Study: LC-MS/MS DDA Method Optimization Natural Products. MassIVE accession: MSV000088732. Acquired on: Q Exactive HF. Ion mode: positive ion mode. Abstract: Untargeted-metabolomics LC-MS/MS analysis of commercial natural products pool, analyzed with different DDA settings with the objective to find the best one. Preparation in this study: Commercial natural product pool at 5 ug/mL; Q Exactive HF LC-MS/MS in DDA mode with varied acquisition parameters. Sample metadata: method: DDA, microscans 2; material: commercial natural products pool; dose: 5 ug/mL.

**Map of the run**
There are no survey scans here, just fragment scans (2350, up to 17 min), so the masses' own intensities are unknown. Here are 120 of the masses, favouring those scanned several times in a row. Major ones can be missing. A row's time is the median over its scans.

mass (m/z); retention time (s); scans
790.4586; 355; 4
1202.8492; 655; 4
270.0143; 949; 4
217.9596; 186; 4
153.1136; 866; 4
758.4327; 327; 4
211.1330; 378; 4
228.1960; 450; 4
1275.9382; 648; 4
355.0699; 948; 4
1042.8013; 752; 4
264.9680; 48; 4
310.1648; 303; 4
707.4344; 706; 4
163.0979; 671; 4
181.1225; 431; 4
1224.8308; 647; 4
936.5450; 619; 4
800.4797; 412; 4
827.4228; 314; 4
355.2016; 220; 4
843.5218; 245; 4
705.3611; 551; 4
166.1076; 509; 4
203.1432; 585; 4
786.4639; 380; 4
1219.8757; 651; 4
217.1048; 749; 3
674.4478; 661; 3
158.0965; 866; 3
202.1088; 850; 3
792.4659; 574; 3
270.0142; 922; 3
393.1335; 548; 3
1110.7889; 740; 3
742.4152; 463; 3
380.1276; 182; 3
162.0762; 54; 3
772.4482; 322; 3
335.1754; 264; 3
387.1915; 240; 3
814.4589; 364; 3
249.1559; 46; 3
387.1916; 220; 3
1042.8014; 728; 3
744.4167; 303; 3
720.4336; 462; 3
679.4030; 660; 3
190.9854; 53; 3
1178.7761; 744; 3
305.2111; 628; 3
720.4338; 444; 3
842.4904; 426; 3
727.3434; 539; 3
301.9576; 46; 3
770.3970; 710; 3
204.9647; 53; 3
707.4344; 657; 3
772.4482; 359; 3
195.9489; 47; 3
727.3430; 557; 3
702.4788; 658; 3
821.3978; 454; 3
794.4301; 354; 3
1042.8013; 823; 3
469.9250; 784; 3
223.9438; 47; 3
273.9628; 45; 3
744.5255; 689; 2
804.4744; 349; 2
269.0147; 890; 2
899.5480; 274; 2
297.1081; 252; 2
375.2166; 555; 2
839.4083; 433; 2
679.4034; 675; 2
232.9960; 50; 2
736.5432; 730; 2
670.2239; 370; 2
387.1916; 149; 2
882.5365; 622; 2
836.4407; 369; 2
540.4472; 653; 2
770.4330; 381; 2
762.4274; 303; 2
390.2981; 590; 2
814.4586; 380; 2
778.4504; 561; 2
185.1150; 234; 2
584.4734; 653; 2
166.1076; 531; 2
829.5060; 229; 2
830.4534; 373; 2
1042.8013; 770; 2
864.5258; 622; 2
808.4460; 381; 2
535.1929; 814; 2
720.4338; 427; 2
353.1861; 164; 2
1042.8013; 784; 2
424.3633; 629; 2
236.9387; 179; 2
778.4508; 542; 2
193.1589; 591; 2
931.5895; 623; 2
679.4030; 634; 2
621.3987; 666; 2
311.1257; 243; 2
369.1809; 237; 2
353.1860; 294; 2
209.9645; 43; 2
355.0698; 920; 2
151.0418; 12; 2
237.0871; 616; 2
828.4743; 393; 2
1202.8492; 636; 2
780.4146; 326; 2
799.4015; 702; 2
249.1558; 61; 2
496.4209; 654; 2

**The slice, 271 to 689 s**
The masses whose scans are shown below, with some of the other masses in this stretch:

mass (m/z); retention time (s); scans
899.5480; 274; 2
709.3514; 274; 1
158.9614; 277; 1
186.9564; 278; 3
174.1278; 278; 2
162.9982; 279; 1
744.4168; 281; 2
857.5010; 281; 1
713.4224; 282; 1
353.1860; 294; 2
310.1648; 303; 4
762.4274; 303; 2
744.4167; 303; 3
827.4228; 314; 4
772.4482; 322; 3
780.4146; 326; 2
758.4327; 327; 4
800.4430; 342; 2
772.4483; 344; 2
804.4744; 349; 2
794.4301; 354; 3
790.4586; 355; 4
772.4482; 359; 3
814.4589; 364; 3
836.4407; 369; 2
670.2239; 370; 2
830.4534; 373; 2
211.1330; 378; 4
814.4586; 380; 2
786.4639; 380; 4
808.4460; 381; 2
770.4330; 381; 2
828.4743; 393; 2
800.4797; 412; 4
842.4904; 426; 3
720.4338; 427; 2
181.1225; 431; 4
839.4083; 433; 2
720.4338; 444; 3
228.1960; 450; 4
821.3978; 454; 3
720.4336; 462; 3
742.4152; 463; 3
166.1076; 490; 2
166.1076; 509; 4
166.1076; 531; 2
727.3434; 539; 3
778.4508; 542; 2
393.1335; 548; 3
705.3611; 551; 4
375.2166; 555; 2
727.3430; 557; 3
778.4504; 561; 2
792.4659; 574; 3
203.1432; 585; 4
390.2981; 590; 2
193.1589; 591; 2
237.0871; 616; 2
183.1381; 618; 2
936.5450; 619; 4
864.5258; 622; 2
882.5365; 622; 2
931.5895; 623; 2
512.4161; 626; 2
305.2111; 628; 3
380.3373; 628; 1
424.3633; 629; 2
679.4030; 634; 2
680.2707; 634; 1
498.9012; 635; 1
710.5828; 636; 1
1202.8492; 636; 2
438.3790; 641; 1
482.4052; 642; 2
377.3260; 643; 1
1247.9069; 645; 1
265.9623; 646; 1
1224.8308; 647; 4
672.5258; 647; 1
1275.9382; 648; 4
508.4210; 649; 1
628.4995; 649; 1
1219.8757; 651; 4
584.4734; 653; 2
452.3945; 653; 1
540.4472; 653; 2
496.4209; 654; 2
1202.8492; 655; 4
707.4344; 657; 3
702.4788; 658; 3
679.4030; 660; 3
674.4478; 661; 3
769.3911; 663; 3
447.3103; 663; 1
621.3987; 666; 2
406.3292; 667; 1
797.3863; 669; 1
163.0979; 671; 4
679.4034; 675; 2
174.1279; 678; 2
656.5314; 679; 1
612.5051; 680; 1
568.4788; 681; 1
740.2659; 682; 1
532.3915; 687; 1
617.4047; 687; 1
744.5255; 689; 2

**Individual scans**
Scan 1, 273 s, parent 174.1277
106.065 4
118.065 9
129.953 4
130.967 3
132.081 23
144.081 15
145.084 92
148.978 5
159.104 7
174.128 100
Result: [M+H]+ of C12H15N; best candidate, uncertain: 2,2,4-Trimethyl-1,2-dihydroquinoline, CC1=CC(C)(C)Nc2ccccc21.

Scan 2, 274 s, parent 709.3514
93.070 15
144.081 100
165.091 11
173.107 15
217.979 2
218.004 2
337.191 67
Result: By mass alone: 173.107 C11H13N2+, 144.081 C10H10N+, 93.070 C7H9+.

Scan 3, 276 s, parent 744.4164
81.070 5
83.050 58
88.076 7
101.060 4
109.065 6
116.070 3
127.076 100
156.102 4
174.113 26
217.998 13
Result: Tentatively COC1C(OC(C)=O)CC(=O)OC(C)CC=CC=CC(O)C(C)CC(CC=O)C1OC1OC(C)C(OC2CC(C)(O)C(O)C(C)O2)C(N(C)C)C1O or a related isomer (C37H61NO14, [M+H]+).
Chance of each structure for C37H61NO14 [M+H]+: COC1C(OC(C)=O)CC(=O)OC(C)CC=CC=CC(O)C(C)CC(CC=O)C1OC1OC(C)C(OC2CC(C)(O)C(O)C(C)O2)C(N(C)C)C1O 0.12 | Leucomycin A9, COC1C(O)CC(=O)OC(C)CC=CC=CC(O)C(C)CC(CC=O)C1OC1OC(C)C(OC2CC(C)(O)C(OC(C)=O)C(C)O2)C(N(C)C)C1O 0.04 | none of these 0.84
Peak formulas, by exact mass: 81.070 = C6H9+ | 83.050 = C5H7O+ | 88.076 = C4H10NO+ | 101.060 = C5H9O2+ | 109.065 = C7H9O+ | 127.076 = C7H11O2+ | 174.113 = C8H16NO3+

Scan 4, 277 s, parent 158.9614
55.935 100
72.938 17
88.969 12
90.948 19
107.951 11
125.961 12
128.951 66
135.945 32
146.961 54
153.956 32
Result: Reads as salt cluster ion.

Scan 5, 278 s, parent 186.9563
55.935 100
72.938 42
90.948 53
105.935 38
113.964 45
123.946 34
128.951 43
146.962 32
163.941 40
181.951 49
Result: Reads as inorganic or metal-containing ion.

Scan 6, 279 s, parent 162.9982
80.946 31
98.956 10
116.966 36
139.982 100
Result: Reads as inorganic or metal-containing ion.

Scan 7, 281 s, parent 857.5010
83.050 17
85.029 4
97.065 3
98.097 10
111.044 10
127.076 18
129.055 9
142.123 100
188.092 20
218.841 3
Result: Ion formula probably C43H73N2O15+. Likely class: Organooxygen compounds.
Peak formulas, by exact mass: 83.050 = C5H7O+ | 98.097 = C6H12N+ | 111.044 = C6H7O2+ | 127.076 = C7H11O2+ | 129.055 = C6H9O3+ | 142.123 = C8H16NO+ | 188.092 = C8H14NO4+

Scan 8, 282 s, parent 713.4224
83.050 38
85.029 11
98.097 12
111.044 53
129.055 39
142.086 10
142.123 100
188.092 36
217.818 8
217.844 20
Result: C36H61N2O12+; most likely C36H60N2O12 as [M+H]+. No structure assigned.
Chance of each structure for C36H60N2O12 [M+H]+: COC1C(O)CC(=O)OC(C)CC=CC=CC(OC2CCC(N(C)C)C(C)O2)C(C)CC(CC=O)C1OC1OC(C)C(O)C(NC(C)=O)C1O (in silico) 0.20 | none of these 0.80
Peak formulas, by exact mass: 83.050 = C5H7O+ | 85.029 = C4H5O2+ | 98.097 = C6H12N+ | 111.044 = C6H7O2+ | 129.055 = C6H9O3+ | 142.086 = C7H12NO2+ | 142.123 = C8H16NO+ | 188.092 = C8H14NO4+

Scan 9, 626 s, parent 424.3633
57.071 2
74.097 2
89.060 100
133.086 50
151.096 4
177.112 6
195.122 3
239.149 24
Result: Likely Laureth-5, CCCCCCCCCCCCOCCOCCOCCOCCOCCO or a close isomer (C22H46O6, [M+NH4]+). Likely class: Organooxygen compounds.
Chance of each structure for C22H46O6 [M+NH4]+: Laureth-5, CCCCCCCCCCCCOCCOCCOCCOCCOCCO 0.49 | CCCCCCCCCCC(C)OCCOCCOCCOCCOCCO 0.17 | CCCCCCCCCC(CC)OCCOCCOCCOCCOCCO 0.09 | CCCCCCCC(CCCC)OCCOCCOCCOCCOCCO 0.04 | none of these 0.21
Peak formulas, by exact mass: 239.149 = C10H23O6+

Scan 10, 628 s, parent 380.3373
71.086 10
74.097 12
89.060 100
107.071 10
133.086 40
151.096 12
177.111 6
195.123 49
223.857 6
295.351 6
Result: Tentatively 3,6,9,12-Tetraoxatetracosan-1-ol, CCCCCCCCCCCCOCCOCCOCCOCCO or a related isomer (C20H42O5, [M+NH4]+). Likely class: Organooxygen compounds.
Peak formulas, by exact mass: 71.086 = C5H11+ | 107.071 = C4H11O3+ | 151.096 = C6H15O4+ | 195.123 = C8H19O5+

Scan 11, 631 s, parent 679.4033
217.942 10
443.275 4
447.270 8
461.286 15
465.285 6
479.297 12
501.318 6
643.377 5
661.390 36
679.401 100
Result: Ion formula C35H60NaO11+; adduct and structure open.

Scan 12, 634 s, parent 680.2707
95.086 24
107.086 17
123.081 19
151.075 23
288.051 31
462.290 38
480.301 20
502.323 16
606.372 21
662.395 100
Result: Ion formula probably C36H42NO12+.

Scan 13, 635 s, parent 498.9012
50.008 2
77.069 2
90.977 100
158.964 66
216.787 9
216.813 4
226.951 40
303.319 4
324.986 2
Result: Reads as salt cluster ion.

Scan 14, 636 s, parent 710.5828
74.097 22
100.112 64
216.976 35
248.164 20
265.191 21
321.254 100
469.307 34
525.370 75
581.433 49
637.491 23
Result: By mass alone: 100.112 C6H14N+, 74.097 C4H12N+.

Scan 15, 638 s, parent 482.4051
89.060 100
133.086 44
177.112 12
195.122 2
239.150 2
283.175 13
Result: C25H56NO7+; most likely C25H52O7 as [M+NH4]+. No structure assigned. Likely class: Organooxygen compounds.
Chance of each structure for C25H52O7 [M+NH4]+: CCCCCCCCCCCCCOCCOCCOCCOCCOCCOCCO 0.27 | CCCCCCCCCCCC(C)OCCOCCOCCOCCOCCOCCO (in silico) 0.08 | none of these 0.65
Peak formulas, by exact mass: 283.175 = C12H27O7+

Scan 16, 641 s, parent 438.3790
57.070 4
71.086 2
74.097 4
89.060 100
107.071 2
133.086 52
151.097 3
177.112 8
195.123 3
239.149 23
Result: C23H52NO6+; most likely C23H48O6 as [M+NH4]+. No structure assigned. Likely class: Organooxygen compounds.
Chance of each structure for C23H48O6 [M+NH4]+: 2-[2-[2-[2-(2-tridecoxyethoxy)ethoxy]ethoxy]ethoxy]ethanol, CCCCCCCCCCCCCOCCOCCOCCOCCOCCO 0.20 | CCCCCCCCCCCC(C)OCCOCCOCCOCCOCCO (in silico) 0.11 | none of these 0.69
Peak formulas, by exact mass: 57.070 = C4H9+ | 239.149 = C10H23O6+

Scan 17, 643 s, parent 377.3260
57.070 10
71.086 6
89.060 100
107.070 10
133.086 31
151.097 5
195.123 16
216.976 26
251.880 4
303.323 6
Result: Tentatively 2-[2-[2-(2-tridecoxyethoxy)ethoxy]ethoxy]ethanol, CCCCCCCCCCCCCOCCOCCOCCOCCO or a related isomer (C21H44O5, [M+H]+).
Peak formulas, by exact mass: 57.070 = C4H9+ | 71.086 = C5H11+ | 107.070 = C4H11O3+ | 151.097 = C6H15O4+ | 195.123 = C8H19O5+

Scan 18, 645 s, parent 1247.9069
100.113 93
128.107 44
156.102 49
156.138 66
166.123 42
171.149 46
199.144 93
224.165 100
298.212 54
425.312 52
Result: C64H119N12O12+; most likely C64H115N11O12 as [M+NH4]+. No structure assigned. Likely class: Peptidomimetics.
Chance of each structure for C64H115N11O12 [M+NH4]+: CC=CCC(C)C(O)C1C(=O)NC(CC)C(=O)N(C)CC(=O)N(C)C(CC(C)C)C(=O)NC(C(C)C)C(=O)N(C)C(CC(C)C)C(=O)NC(C(C)C)C(=O)NC(C)C(=O)N(C)C(CC(C)C)C(=O)N(C)C(CC(C)C)C(=O)N(C)C(C(C)C)C(=O)N1C 0.19 | CC=CCC(C)C(O)C1C(=O)NC(CCC)C(=O)N(C)CC(=O)N(C)C(CC(C)C)C(=O)NC(CC(C)C)C(=O)N(C)C(CC(C)C)C(=O)NC(C)C(=O)NC(C)C(=O)N(C)C(CC(C)C)C(=O)N(C)C(CC(C)C)C(=O)N(C)C(C(C)C)C(=O)N1C 0.03 | none of these 0.78
Peak formulas, by exact mass: 100.113 = C6H14N+ | 128.107 = C7H14NO+ | 156.102 = C8H14NO2+ | 156.138 = C9H18NO+ | 166.123 = C10H16NO+ | 171.149 = C9H19N2O+ | 199.144 = C10H19N2O2+ | 224.165 = C13H22NO2+ | 298.212 = C13H26N6O2+•

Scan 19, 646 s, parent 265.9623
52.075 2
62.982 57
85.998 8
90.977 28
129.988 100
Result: Reads as inorganic or metal-containing ion.

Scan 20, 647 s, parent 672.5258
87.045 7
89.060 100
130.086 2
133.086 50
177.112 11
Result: Likely CCCCCCCCCCCCCCOCCOCCOCCOCCOCCOCCOCCOCCOCCOCCO or a close isomer (C34H70O11, [M+NH4]+).
Peak formulas, by exact mass: 87.045 = C4H7O2+ | 89.060 = C4H9O2+ | 133.086 = C6H13O3+ | 177.112 = C8H17O4+

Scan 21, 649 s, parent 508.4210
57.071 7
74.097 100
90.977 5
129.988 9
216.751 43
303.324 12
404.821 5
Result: Ion formula probably C27H58NO7+. Another ion of the same compound would help confirm this.
Peak formulas, by exact mass: 57.071 = C4H9+ | 74.097 = C4H12N+

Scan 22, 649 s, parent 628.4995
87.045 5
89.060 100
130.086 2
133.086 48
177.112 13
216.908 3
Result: Tentatively CCCCCCCCCCCCCCOCCOCCOCCOCCOCCOCCOCCOCCOCCO or a related isomer (C32H66O10, [M+NH4]+). Likely class: Organooxygen compounds.
Peak formulas, by exact mass: 87.045 = C4H7O2+ | 89.060 = C4H9O2+ | 133.086 = C6H13O3+ | 177.112 = C8H17O4+

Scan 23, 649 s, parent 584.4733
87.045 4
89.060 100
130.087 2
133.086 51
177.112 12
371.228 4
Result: Tentatively CCCCCCCCCCCCCCOCCOCCOCCOCCOCCOCCOCCOCCO or a related isomer (C30H62O9, [M+NH4]+).
Peak formulas, by exact mass: 87.045 = C4H7O2+ | 89.060 = C4H9O2+ | 133.086 = C6H13O3+ | 177.112 = C8H17O4+ | 371.228 = C16H35O9+

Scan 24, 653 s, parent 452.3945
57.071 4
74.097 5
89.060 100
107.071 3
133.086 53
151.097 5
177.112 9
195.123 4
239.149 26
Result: Likely CCCCCCCCCCCCCCOCCOCCOCCOCCOCCO or a close isomer (C24H50O6, [M+NH4]+). Likely class: Organooxygen compounds.
Peak formulas, by exact mass: 151.097 = C6H15O4+ | 239.149 = C10H23O6+

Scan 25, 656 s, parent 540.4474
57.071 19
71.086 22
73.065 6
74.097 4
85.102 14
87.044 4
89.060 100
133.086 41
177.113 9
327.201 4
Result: Tentatively CCCCCCCCCCCCCCOCCOCCOCCOCCOCCOCCOCCO or a related isomer (C28H58O8, [M+NH4]+). Likely class: Organooxygen compounds.
Peak formulas, by exact mass: 57.071 = C4H9+ | 71.086 = C5H11+ | 73.065 = C4H9O+ | 85.102 = C6H13+

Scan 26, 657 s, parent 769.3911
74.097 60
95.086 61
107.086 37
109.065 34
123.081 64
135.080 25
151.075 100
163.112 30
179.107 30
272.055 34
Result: C41H57N2O12+; most likely C41H56N2O12 as [M+H]+. No structure assigned.
Chance of each structure for C41H56N2O12 [M+H]+: CCN(CC)C(=O)COc1cc2c(O)c3c(O)c(C)c4c(c13)C(=O)C(C)(OC=CC(OC)C(C)C(O)C(C)C(O)C(C)C(O)C(C)C=CC=C(C)C(=O)N2)O4 0.29 | CCCNCc1c2c(O)c3c(O)c(C)c4c(c3c1O)C(=O)C(C)(OC=CC(OC)C(C)C(OC(C)=O)C(C)C(O)C(C)C(O)C(C)C=CC=C(C)C(=O)N2)O4 0.07 | none of these 0.64
Peak formulas, by exact mass: 74.097 = C4H12N+ | 95.086 = C7H11+ | 107.086 = C8H11+ | 109.065 = C7H9O+ | 123.081 = C8H11O+ | 135.080 = C9H11O+ | 151.075 = C9H11O2+ | 163.112 = C11H15O+ | 179.107 = C11H15O2+ | 272.055 = C14H10NO5+

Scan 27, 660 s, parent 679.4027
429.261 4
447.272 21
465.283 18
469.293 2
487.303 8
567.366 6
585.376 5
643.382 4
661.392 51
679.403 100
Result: Tentatively Monensin B, COC(C(C)C(=O)O)C(C)C1OC2(CCC(C)(C3CCC(C)(C4OC(C5OC(O)(CO)C(C)CC5C)CC4C)O3)O2)CC(O)C1C or a related isomer (C35H60O11, [M+Na]+). Likely class: Fatty Acyls.
Chance of each structure for C35H60O11 [M+Na]+: Monensin B, COC(C(C)C(=O)O)C(C)C1OC2(CCC(C)(C3CCC(C)(C4OC(C5OC(O)(CO)C(C)CC5C)CC4C)O3)O2)CC(O)C1C 0.43 | none of these 0.57
Peak formulas, by exact mass: 429.261 = C24H38NaO5+ | 447.272 = C24H40NaO6+ | 465.283 = C24H42NaO7+ | 469.293 = C27H42NaO5+ | 487.303 = C27H44NaO6+ | 585.376 = C33H54NaO7+ (loss of C2H6O4) | 661.392 = C35H58NaO10+ (loss of H2O) | 679.403 = C35H60NaO11+ (precursor)

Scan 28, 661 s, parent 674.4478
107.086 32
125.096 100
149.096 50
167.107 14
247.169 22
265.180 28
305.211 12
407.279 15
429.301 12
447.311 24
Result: Elutes with scan 27, and the two masses fit one molecule, C35H60O11, as [M+Na]+ there and [M+NH4]+ here. Tentatively Monensin B, COC(C(C)C(=O)O)C(C)C1OC2(CCC(C)(C3CCC(C)(C4OC(C5OC(O)(CO)C(C)CC5C)CC4C)O3)O2)CC(O)C1C or a related isomer (C35H60O11, [M+NH4]+). Likely class: Fatty Acyls.
Chance of each structure for C35H60O11 [M+NH4]+: Monensin B, COC(C(C)C(=O)O)C(C)C1OC2(CCC(C)(C3CCC(C)(C4OC(C5OC(O)(CO)C(C)CC5C)CC4C)O3)O2)CC(O)C1C 0.42 | CCC1(C2OC(C3OC(O)(CO)C(C)CC3C)CC2C)CCC(C2(C)CCC3(CC(O)C(C)C(C(C)C(O)C(C)C(=O)O)O3)O2)O1 0.05 | none of these 0.53
Peak formulas, by exact mass: 107.086 = C8H11+ | 125.096 = C8H13O+ | 149.096 = C10H13O+ | 167.107 = C10H15O2+ | 247.169 = C16H23O2+ | 265.180 = C16H25O3+ | 305.211 = C19H29O3+ | 407.279 = C24H39O5+

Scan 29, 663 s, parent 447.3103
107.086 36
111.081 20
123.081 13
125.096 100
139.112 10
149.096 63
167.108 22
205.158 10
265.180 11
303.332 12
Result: Ion formula probably C27H43O5+.
Peak formulas, by exact mass: 107.086 = C8H11+ | 111.081 = C7H11O+ | 123.081 = C8H11O+ | 125.096 = C8H13O+ | 139.112 = C9H15O+ | 149.096 = C10H13O+ | 167.108 = C10H15O2+ | 205.158 = C14H21O+ | 265.180 = C16H25O3+

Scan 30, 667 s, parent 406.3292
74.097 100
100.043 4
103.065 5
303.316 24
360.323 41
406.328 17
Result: Ion formula probably C23H45NNaO3+. This scan alone may not settle the call.
Chance of each structure for C23H45NO3 [M+Na]+: Serinolamide A, CCCCCCCCCCCCCC=CCCC(=O)N(C)C(CO)COC 0.21 | none of these 0.79
Peak formulas, by exact mass: 74.097 = C4H12N+ | 406.328 = C23H45NNaO3+ (precursor)

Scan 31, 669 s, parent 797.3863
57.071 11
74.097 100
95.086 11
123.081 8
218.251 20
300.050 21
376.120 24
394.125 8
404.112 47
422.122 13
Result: Ion formula probably C42H57N2O13+. This scan alone may not settle the call.
Peak formulas, by exact mass: 57.071 = C4H9+ | 74.097 = C4H12N+ | 95.086 = C7H11+ | 123.081 = C8H11O+ | 300.050 = C15H10NO6+ | 376.120 = C25H16N2O2+• | 404.112 = C20H20O9+• | 422.122 = C20H22O10+•

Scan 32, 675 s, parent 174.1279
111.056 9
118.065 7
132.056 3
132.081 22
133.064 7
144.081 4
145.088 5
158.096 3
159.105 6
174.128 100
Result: [M+H]+ of C12H15N, probably 2,2,4-Trimethyl-1,2-dihydroquinoline, CC1=CC(C)(C)Nc2ccccc21.
Chance of each structure for C12H15N [M+H]+: 2,2,4-Trimethyl-1,2-dihydroquinoline, CC1=CC(C)(C)Nc2ccccc21 0.84 | none of these 0.16
Peak formulas, by exact mass: 118.065 = C8H8N+ (loss of C4H8) | 132.081 = C9H10N+ (loss of C3H6) | 144.081 = C10H10N+ (loss of C2H6) | 145.088 = C10H11N+• | 158.096 = C11H12N+ (loss of CH4) | 159.105 = C11H13N+• | 174.128 = C12H16N+ (precursor)

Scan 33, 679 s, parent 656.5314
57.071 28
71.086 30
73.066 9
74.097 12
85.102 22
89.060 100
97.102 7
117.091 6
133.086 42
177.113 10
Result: Likely CCCCCCCCCCCCCCCCOCCOCCOCCOCCOCCOCCOCCOCCOCCO or a close isomer (C34H70O10, [M+NH4]+). Likely class: Organooxygen compounds.
Peak formulas, by exact mass: 57.071 = C4H9+ | 71.086 = C5H11+ | 73.066 = C4H9O+ | 85.102 = C6H13+ | 97.102 = C7H13+ | 117.091 = C6H13O2+

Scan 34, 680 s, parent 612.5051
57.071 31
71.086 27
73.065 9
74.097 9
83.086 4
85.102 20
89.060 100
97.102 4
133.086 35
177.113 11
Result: Tentatively CCCCCCCCCCCCOCCOCCOCCOCCOCCOCCOCCOCCOCCCC or a related isomer (C32H66O9, [M+NH4]+). Likely class: Organooxygen compounds.
Peak formulas, by exact mass: 57.071 = C4H9+ | 71.086 = C5H11+ | 73.065 = C4H9O+ | 83.086 = C6H11+ | 85.102 = C6H13+

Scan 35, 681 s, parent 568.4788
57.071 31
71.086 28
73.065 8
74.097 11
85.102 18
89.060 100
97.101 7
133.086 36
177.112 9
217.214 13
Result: Tentatively CCCCCCCCCCCCCCCCOCCOCCOCCOCCOCCOCCOCCO or a related isomer (C30H62O8, [M+NH4]+). Likely class: Organooxygen compounds.
Peak formulas, by exact mass: 57.071 = C4H9+ | 71.086 = C5H11+ | 73.065 = C4H9O+ | 85.102 = C6H13+ | 97.101 = C7H13+

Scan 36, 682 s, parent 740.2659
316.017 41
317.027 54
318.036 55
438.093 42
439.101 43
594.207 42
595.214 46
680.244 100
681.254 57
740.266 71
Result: Precursor loses C2H4O2 to 680.244.

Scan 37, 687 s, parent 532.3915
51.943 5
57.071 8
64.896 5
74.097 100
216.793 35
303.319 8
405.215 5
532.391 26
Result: Ion formula probably C32H55NO3P+. This scan alone may not settle the call.
Peak formulas, by exact mass: 57.071 = C4H9+ | 532.391 = C32H55NO3P+ (precursor)

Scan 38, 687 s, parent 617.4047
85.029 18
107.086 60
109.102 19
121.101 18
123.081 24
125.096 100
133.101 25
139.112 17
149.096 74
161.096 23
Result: Ion formula probably C36H57O8+.
Peak formulas, by exact mass: 85.029 = C4H5O2+ | 107.086 = C8H11+ | 109.102 = C8H13+ | 121.101 = C9H13+ | 123.081 = C8H11O+ | 125.096 = C8H13O+ | 133.101 = C10H13+ | 139.112 = C9H15O+ | 149.096 = C10H13O+ | 161.096 = C11H13O+

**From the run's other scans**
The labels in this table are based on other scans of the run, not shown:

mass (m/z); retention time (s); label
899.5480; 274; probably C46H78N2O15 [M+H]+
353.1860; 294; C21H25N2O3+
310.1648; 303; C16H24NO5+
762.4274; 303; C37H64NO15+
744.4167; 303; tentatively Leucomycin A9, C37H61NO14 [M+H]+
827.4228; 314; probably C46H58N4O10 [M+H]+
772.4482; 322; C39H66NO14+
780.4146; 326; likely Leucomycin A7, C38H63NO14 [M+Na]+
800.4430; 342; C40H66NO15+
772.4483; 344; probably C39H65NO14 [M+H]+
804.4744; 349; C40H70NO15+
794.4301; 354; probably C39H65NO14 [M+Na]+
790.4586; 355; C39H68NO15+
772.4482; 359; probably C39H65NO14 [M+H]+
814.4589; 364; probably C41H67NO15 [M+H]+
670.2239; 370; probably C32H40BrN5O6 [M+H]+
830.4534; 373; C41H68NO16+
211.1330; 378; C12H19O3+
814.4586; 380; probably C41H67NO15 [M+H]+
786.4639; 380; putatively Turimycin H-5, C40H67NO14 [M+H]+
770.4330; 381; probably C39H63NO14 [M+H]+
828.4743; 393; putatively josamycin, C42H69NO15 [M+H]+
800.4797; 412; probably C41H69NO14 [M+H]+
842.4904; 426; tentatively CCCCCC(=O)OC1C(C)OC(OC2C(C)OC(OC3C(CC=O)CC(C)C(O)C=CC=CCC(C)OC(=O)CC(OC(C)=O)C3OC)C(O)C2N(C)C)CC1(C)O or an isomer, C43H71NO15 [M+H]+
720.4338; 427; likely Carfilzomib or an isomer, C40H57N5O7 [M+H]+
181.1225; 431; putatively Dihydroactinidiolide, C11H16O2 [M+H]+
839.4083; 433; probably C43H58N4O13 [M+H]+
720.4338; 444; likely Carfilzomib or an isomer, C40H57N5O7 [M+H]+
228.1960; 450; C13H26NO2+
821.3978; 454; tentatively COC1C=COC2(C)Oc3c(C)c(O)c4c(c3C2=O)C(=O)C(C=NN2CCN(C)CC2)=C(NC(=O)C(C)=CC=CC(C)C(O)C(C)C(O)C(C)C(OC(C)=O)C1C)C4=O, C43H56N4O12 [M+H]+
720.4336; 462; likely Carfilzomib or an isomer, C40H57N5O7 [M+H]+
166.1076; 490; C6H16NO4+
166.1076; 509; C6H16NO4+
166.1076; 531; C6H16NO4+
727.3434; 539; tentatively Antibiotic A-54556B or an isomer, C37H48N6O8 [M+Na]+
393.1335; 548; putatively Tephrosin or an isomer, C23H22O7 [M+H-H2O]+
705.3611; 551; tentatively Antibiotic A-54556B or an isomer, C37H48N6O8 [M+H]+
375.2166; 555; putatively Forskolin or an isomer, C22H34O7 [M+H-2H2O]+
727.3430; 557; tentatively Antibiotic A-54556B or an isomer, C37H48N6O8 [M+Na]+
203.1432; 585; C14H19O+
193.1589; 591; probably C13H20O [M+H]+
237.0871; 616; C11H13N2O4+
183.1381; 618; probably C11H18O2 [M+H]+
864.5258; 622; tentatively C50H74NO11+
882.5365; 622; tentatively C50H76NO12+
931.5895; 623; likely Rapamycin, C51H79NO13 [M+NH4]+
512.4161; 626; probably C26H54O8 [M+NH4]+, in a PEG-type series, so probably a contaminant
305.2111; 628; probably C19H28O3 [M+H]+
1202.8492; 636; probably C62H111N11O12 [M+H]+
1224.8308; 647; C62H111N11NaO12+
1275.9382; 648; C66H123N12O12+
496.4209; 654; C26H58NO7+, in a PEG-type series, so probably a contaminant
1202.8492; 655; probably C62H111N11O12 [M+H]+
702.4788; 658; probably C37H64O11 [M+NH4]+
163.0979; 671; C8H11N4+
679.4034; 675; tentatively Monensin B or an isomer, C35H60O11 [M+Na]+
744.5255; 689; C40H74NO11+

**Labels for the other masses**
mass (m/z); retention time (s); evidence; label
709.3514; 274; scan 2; unlabelled
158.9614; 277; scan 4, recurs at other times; probably a salt cluster ion (perhaps background, or a peak's tail)
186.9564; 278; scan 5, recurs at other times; probably an inorganic or metal-containing ion (perhaps background, or a peak's tail)
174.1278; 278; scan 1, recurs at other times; tentatively 2,2,4-Trimethyl-1,2-dihydroquinoline, C12H15N [M+H]+, usually a lab contaminant (perhaps background, or a peak's tail)
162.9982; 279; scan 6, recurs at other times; probably an inorganic or metal-containing ion (perhaps background, or a peak's tail)
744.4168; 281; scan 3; tentatively COC1C(OC(C)=O)CC(=O)OC(C)CC=CC=CC(O)C(C)CC(CC=O)C1OC1OC(C)C(OC2CC(C)(O)C(O)C(C)O2)C(N(C)C)C1O or an isomer, C37H61NO14 [M+H]+
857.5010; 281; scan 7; tentatively C43H73N2O15+
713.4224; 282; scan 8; probably C36H60N2O12 [M+H]+
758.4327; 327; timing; probably [M+H]+ of the molecule that gives 780.4146 (likely Leucomycin A7)
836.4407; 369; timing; probably [M+Na]+ of the molecule that gives 814.4589 (C41H67NO15)
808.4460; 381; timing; probably [M+Na]+ of the molecule that gives 786.4639 (putatively Turimycin H-5)
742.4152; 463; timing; probably [M+Na]+ of the molecule that gives 720.4336 (likely Carfilzomib or an isomer)
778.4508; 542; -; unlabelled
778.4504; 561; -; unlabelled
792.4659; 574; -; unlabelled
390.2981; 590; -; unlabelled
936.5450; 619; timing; probably [M+Na]+ of the molecule that gives 931.5895 (likely Rapamycin)
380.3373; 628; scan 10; tentatively 3,6,9,12-Tetraoxatetracosan-1-ol or an isomer, C20H42O5 [M+NH4]+, usually a lab contaminant
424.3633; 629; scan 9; likely Laureth-5 or an isomer, C22H46O6 [M+NH4]+, usually a lab contaminant
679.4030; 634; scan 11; probably C35H60NaO11+
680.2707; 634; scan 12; tentatively C36H42NO12+
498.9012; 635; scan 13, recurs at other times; probably a salt cluster ion (perhaps background, or a peak's tail)
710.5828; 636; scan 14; unlabelled
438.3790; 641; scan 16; probably C23H48O6 [M+NH4]+, in a PEG-type series, so probably a contaminant
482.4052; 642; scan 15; probably C25H52O7 [M+NH4]+, in a PEG-type series, so probably a contaminant
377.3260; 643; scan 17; tentatively 2-[2-[2-(2-tridecoxyethoxy)ethoxy]ethoxy]ethanol or an isomer, C21H44O5 [M+H]+, usually a lab contaminant
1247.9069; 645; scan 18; probably C64H115N11O12 [M+NH4]+
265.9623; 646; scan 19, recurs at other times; probably an inorganic or metal-containing ion (perhaps background, or a peak's tail)
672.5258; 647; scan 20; likely CCCCCCCCCCCCCCOCCOCCOCCOCCOCCOCCOCCOCCOCCOCCO or an isomer, C34H70O11 [M+NH4]+, usually a lab contaminant
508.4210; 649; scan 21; tentatively C27H58NO7+
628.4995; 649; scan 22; tentatively CCCCCCCCCCCCCCOCCOCCOCCOCCOCCOCCOCCOCCOCCO or an isomer, C32H66O10 [M+NH4]+, usually a lab contaminant
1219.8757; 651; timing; probably [M+NH4]+ of the molecule that gives 1202.8492 (C62H111N11O12)
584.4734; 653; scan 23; tentatively CCCCCCCCCCCCCCOCCOCCOCCOCCOCCOCCOCCOCCO or an isomer, C30H62O9 [M+NH4]+, usually a lab contaminant
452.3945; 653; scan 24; likely CCCCCCCCCCCCCCOCCOCCOCCOCCOCCO or an isomer, C24H50O6 [M+NH4]+, usually a lab contaminant
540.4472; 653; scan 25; tentatively CCCCCCCCCCCCCCOCCOCCOCCOCCOCCOCCOCCO or an isomer, C28H58O8 [M+NH4]+, usually a lab contaminant
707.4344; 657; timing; probably [M+Na]+ of the molecule that gives 702.4788 (C37H64O11)
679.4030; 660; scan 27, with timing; probably [M+Na]+ of the molecule that gives 674.4478 (tentatively Monensin B or an isomer)
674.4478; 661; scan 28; tentatively Monensin B or an isomer, C35H60O11 [M+NH4]+
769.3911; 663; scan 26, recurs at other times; probably C41H56N2O12 [M+H]+ (perhaps background, or a peak's tail)
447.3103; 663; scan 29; tentatively C27H43O5+
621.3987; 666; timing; probably [M+H-2H2O]+ of the molecule that gives 674.4478 (tentatively Monensin B or an isomer)
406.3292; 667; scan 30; tentatively C23H45NNaO3+
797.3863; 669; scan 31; tentatively C42H57N2O13+
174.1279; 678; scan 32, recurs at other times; likely 2,2,4-Trimethyl-1,2-dihydroquinoline, C12H15N [M+H]+, usually a lab contaminant (perhaps background, or a peak's tail)
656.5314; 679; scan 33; likely CCCCCCCCCCCCCCCCOCCOCCOCCOCCOCCOCCOCCOCCOCCO or an isomer, C34H70O10 [M+NH4]+, usually a lab contaminant
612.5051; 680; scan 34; tentatively CCCCCCCCCCCCOCCOCCOCCOCCOCCOCCOCCOCCOCCCC or an isomer, C32H66O9 [M+NH4]+, usually a lab contaminant
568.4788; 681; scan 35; tentatively CCCCCCCCCCCCCCCCOCCOCCOCCOCCOCCOCCOCCO or an isomer, C30H62O8 [M+NH4]+, usually a lab contaminant
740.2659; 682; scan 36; unlabelled
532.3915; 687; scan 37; tentatively C32H55NO3P+
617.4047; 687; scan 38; tentatively C36H57O8+

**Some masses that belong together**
- At 326 s, 2 masses probably come from one molecule, likely Leucomycin A7 (C38H63NO14): 780.4146 [M+Na]+ and 758.4327 [M+H]+.
- At 364 s, 2 masses probably come from one molecule, C41H67NO15: 814.4589 [M+H]+ and 836.4407 [M+Na]+.
- At 380 s, 2 masses probably come from one molecule, putatively Turimycin H-5 (C40H67NO14): 786.4639 [M+H]+ and 808.4460 [M+Na]+.
- At 462 s, 2 masses probably come from one molecule, likely Carfilzomib or an isomer (C40H57N5O7): 720.4336 [M+H]+ and 742.4152 [M+Na]+.
- At 623 s, 2 masses probably come from one molecule, likely Rapamycin (C51H79NO13): 931.5895 [M+NH4]+ and 936.5450 [M+Na]+.
- At 655 s, 2 masses probably come from one molecule, C62H111N11O12: 1202.8492 [M+H]+ and 1219.8757 [M+NH4]+.
- At 658 s, 2 masses probably come from one molecule, C37H64O11: 702.4788 [M+NH4]+ and 707.4344 [M+Na]+.
- At 661 s, 3 masses probably come from one molecule, tentatively Monensin B or an isomer (C35H60O11): 674.4478 [M+NH4]+, 679.4030 [M+Na]+ and 621.3987 [M+H-2H2O]+.